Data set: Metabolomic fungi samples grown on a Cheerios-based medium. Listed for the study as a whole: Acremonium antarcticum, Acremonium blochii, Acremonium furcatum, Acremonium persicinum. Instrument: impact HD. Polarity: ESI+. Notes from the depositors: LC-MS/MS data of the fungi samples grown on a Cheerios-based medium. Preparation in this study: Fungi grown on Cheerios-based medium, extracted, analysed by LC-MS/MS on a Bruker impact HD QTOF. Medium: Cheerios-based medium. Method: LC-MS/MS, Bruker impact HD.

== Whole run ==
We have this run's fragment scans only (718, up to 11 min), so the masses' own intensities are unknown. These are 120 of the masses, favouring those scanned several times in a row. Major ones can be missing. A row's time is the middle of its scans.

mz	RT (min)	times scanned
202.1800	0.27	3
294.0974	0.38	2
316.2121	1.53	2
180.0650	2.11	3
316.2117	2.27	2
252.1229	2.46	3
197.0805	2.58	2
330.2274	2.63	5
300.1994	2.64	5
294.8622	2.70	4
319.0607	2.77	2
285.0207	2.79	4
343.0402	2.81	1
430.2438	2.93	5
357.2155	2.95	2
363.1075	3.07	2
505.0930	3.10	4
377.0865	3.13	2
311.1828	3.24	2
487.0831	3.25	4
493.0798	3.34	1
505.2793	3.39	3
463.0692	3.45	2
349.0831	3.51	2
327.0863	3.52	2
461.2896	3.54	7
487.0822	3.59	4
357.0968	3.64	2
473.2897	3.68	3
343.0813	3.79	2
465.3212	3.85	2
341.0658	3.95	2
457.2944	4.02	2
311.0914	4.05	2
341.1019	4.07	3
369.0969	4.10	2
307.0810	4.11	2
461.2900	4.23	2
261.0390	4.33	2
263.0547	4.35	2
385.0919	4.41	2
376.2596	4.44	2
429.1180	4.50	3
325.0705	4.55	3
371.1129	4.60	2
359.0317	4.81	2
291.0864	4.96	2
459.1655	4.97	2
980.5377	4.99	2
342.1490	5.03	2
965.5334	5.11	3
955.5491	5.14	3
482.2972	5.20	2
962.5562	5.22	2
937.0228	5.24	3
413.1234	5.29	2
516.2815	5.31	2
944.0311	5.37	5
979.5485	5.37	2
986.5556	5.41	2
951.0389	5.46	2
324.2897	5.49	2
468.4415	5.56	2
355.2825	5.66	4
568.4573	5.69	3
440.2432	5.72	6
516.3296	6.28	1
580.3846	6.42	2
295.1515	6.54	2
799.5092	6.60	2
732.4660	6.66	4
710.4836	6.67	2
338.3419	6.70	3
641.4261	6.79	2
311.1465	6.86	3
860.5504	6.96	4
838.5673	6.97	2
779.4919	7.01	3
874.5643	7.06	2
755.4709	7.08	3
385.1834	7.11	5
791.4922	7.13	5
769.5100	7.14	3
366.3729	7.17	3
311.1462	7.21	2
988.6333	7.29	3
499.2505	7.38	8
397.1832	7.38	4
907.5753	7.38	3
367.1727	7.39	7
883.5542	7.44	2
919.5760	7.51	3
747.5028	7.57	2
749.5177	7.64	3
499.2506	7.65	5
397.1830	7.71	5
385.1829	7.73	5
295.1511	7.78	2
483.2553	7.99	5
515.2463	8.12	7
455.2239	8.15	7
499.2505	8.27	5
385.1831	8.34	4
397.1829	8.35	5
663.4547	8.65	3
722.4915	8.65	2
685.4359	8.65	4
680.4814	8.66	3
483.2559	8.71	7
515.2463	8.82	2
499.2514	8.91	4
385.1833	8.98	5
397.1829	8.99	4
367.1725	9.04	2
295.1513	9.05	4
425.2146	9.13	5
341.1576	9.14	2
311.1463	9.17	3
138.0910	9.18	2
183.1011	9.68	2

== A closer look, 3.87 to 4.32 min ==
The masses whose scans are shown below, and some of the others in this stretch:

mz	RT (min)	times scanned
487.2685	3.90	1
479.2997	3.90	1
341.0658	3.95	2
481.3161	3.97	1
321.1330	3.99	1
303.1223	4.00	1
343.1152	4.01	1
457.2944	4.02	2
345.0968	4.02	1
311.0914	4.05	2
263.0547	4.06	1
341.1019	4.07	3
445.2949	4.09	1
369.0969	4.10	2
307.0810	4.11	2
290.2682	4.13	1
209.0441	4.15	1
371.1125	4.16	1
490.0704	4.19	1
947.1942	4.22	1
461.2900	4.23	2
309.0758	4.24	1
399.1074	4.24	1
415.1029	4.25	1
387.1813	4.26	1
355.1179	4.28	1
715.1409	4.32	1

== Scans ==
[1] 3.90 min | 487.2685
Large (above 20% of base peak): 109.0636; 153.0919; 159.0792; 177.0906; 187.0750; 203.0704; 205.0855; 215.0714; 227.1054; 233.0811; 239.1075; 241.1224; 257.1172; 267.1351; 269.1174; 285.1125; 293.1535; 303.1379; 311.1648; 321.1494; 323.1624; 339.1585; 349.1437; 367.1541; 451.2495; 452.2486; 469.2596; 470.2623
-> Best ion formula, uncertain: C28H39O7+.

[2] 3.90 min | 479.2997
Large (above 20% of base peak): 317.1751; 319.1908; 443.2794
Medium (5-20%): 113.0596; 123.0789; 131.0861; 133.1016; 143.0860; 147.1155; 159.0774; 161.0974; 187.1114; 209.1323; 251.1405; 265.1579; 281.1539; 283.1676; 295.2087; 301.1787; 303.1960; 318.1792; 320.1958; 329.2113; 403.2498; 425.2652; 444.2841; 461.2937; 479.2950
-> Assigned ions: 301.1787 C19H25O3+, 133.1016 C10H13+, 113.0596 C6H9O2+. Ion formula C27H43O7+; adduct and structure open.

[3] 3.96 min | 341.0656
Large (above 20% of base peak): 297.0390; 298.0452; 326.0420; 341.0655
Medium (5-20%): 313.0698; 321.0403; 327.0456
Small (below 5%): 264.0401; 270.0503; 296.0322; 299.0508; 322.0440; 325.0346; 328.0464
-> Fragments: 313.0698 C17H13O6+, 297.0390 C16H9O6+. Ion formula C18H13O7+; adduct and structure open.

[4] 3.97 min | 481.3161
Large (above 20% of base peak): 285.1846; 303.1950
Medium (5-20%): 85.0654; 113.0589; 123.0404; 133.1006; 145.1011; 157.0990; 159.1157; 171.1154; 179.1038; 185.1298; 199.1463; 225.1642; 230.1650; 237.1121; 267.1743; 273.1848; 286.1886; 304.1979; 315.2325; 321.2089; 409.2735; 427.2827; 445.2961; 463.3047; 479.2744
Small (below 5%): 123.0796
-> Neutral losses: H2O to 463.3047. Likely formula C27H44O7 ([M+H]+, ion C27H45O7+). Likely class: Steroids and steroid derivatives. A better scan would help confirm this.

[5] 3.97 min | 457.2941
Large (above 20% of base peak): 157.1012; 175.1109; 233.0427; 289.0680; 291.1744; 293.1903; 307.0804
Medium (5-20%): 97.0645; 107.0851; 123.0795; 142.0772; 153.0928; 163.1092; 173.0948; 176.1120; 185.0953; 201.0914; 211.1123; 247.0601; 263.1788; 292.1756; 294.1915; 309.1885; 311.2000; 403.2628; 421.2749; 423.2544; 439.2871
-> Peaks explained: 247.0601 C13H11O5+, 233.0427 C12H9O5+, 185.0953 C13H13O+, 175.1109 C12H15O+, 157.1012 C12H13+, 97.0645 C6H9O+. Best ion formula, uncertain: C28H41O5+.
Ranked candidates for C28H40O5 [M+H]+:
- 0.14 CC1=C(C)C(=O)OC(C(C)C2CCC3C4CC5OC56C(O)CCC(=O)C6(C)C4CCC23C)C1
- 0.86 none of these

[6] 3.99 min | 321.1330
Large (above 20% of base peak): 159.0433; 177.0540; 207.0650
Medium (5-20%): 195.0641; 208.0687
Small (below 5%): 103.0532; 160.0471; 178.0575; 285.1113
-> Assigned product ions: 207.0650 C11H11O4+, 195.0641 C10H11O4+, 177.0540 C10H9O3+, 159.0433 C10H7O2+. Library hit: mycophenolic acid; C17H20O6; [M+H]+; COc1c(C)c2c(c(O)c1CC=C(C)CCC(=O)O)C(=O)OC2. Belongs to Organoheterocyclic compounds > Isocoumarans.

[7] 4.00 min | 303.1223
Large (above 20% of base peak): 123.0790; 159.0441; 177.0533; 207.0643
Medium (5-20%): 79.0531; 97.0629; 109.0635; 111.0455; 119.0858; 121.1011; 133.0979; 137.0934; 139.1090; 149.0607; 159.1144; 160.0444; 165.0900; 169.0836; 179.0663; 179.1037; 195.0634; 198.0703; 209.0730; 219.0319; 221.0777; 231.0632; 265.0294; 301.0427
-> Ion formula C17H19O5+; adduct and structure open.

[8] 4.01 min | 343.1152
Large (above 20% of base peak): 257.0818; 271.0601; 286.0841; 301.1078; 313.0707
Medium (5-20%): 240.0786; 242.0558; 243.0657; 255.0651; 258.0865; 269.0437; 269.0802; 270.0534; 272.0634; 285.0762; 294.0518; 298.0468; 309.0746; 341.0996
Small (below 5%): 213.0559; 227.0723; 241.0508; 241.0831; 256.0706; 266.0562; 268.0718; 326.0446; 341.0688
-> Elutes with scan 6, and together they fit one molecule, C17H20O6, as [M+H]+ there and [M+Na]+ here. The ion is then C17H20NaO6+.

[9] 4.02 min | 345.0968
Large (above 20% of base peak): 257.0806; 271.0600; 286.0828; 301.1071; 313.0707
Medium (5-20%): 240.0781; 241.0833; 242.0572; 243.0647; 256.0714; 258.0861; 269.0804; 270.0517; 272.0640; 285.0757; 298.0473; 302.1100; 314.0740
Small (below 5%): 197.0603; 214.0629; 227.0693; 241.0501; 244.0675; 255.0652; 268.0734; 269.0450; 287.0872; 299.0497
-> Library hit: Trypacidin; C18H16O7; [M+H]+; COC(=O)C1=CC(=O)C=C(OC)C12Oc1cc(C)cc(OC)c1C2=O.

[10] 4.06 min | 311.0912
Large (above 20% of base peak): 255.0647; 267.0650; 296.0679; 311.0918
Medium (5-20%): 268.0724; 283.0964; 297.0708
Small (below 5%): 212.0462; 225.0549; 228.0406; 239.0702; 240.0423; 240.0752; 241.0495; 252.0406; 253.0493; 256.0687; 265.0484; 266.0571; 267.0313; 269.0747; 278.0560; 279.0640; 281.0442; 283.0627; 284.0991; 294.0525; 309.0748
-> Neutral losses: CO to 283.0964. Fragment formulas: 283.0964 C17H15O4+, 281.0442 C16H9O5+, 267.0650 C16H11O4+, 255.0647 C15H11O4+, 253.0493 C15H9O4+, 241.0495 C14H9O4+. Likely formula C18H14O5 ([M+H]+, ion C18H15O5+).

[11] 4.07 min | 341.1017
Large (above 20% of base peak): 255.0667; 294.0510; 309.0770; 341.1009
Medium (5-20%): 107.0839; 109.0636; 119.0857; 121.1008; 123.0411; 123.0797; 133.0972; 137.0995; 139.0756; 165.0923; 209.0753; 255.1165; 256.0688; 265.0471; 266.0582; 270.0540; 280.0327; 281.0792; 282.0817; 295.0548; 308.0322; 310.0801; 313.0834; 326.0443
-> Likely formula C19H16O6 ([M+H]+, ion C19H17O6+).

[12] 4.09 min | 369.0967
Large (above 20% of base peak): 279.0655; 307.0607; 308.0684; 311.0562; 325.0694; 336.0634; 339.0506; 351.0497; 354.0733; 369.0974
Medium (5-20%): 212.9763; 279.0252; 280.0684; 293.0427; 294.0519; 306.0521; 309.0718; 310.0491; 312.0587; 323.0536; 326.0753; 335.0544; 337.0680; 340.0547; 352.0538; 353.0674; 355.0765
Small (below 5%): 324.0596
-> Neutral losses: C2H6O to 323.0536. Assigned product ions: 335.0544 C19H11O6+, 325.0694 C18H13O6+, 323.0536 C18H11O6+, 293.0427 C17H9O5+. Likely formula C20H16O7 ([M+H]+, ion C20H17O7+).

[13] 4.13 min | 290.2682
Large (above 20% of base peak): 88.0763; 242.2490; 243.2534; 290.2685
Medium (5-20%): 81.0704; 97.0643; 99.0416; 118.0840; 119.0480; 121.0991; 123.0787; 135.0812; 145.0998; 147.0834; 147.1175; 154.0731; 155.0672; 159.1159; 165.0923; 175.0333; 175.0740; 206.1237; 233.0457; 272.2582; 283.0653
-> Best ion formula, uncertain: C16H36NO3+. A better scan would help confirm this.

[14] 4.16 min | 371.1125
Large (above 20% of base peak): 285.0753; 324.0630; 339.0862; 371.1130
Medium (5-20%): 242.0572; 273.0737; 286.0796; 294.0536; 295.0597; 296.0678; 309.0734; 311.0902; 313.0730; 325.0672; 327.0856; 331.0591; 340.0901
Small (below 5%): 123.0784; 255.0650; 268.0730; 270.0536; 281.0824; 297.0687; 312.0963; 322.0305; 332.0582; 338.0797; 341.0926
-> Neutral losses: CH4O to 339.0862, C2H4O2 to 311.0902. Assigned ions: 295.0597 C17H11O5+, 285.0753 C16H13O5+. Best ion formula, uncertain: C20H19O7+.

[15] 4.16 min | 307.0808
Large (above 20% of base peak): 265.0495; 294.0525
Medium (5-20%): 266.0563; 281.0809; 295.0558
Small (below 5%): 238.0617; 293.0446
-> Ion formula C15H15O7+; adduct and structure open. A better scan would help confirm this. Some main peaks are unassigned, so the spectrum may be mixed.

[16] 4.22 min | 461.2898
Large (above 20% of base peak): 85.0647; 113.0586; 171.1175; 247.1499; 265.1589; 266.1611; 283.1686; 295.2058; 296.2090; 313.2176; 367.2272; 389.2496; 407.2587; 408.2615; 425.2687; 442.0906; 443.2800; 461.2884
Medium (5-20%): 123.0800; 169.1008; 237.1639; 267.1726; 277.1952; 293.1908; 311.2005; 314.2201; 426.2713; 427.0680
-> Ion formula C27H41O6+; adduct and structure open. A better scan would help confirm this.

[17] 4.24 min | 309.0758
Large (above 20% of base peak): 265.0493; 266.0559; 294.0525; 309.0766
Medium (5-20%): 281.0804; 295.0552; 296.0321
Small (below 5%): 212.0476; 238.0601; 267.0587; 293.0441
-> Ion formula C18H13O5+; adduct and structure open.

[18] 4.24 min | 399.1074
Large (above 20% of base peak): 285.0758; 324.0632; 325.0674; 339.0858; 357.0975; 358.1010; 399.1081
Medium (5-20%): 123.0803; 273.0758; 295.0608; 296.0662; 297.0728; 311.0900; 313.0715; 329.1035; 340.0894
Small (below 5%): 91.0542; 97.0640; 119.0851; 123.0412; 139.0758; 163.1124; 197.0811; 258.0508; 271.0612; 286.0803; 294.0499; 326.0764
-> Neutral losses: C2H4O2 to 339.0858. Likely formula C21H18O8 ([M+H]+, ion C21H19O8+).

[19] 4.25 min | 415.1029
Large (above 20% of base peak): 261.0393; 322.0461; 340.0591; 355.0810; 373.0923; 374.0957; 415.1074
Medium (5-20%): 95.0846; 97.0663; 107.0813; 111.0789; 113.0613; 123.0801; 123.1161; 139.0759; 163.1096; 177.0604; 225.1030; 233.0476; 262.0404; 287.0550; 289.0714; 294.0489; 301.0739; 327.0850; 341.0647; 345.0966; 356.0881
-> Neutral losses: C2H2O to 373.0923, C2H4O2 to 355.0810. Best ion formula, uncertain: C21H19O9+. A better scan would help confirm this.

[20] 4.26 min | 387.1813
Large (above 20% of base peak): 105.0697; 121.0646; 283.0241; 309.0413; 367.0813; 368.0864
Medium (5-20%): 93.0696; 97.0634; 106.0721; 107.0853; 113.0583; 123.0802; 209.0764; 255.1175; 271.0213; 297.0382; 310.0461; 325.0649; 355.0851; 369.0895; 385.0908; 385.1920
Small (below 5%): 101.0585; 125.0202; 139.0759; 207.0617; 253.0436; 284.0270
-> Best ion formula, uncertain: C22H27O6+. A better scan would help confirm this. Some main peaks are unassigned, so the spectrum may be mixed.

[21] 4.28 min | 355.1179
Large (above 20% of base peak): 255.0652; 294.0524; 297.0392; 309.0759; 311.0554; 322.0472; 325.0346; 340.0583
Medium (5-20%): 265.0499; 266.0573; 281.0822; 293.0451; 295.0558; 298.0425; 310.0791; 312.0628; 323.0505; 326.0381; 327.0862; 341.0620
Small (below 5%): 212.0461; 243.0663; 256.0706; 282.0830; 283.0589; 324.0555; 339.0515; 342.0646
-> Neutral losses: C2H4 to 327.0862, C2H6O to 309.0759. No confident formula. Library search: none.

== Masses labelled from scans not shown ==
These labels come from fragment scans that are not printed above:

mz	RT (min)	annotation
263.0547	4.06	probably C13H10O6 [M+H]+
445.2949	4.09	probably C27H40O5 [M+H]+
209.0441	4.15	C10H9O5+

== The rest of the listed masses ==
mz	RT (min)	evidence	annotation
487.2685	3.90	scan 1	tentatively C28H39O7+
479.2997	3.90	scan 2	probably C27H43O7+
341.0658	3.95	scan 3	probably C18H13O7+
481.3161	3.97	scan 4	probably C27H44O7 [M+H]+
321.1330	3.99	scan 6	putatively mycophenolic acid, C17H20O6 [M+H]+
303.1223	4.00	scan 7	C17H19O5+
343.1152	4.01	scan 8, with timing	probably [M+Na]+ of the molecule that gives 321.1330 (putatively mycophenolic acid)
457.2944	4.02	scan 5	tentatively C28H41O5+
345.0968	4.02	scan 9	putatively Trypacidin, C18H16O7 [M+H]+
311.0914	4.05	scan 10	probably C18H14O5 [M+H]+
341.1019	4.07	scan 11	probably C19H16O6 [M+H]+
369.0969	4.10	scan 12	probably C20H16O7 [M+H]+
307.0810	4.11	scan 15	probably C15H15O7+ (the spectrum may be mixed)
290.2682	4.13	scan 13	tentatively C16H36NO3+
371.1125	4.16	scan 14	tentatively C20H19O7+
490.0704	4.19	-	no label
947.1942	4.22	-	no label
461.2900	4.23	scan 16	probably C27H41O6+
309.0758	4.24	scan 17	probably C18H13O5+
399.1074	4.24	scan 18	probably C21H18O8 [M+H]+
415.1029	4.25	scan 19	tentatively C21H19O9+
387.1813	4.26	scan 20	tentatively C22H27O6+ (the spectrum may be mixed)
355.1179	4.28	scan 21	no label
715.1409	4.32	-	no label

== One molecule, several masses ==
- At 3.99 min, 2 masses probably come from one molecule, putatively mycophenolic acid (C17H20O6): 321.1330 [M+H]+ and 343.1152 [M+Na]+.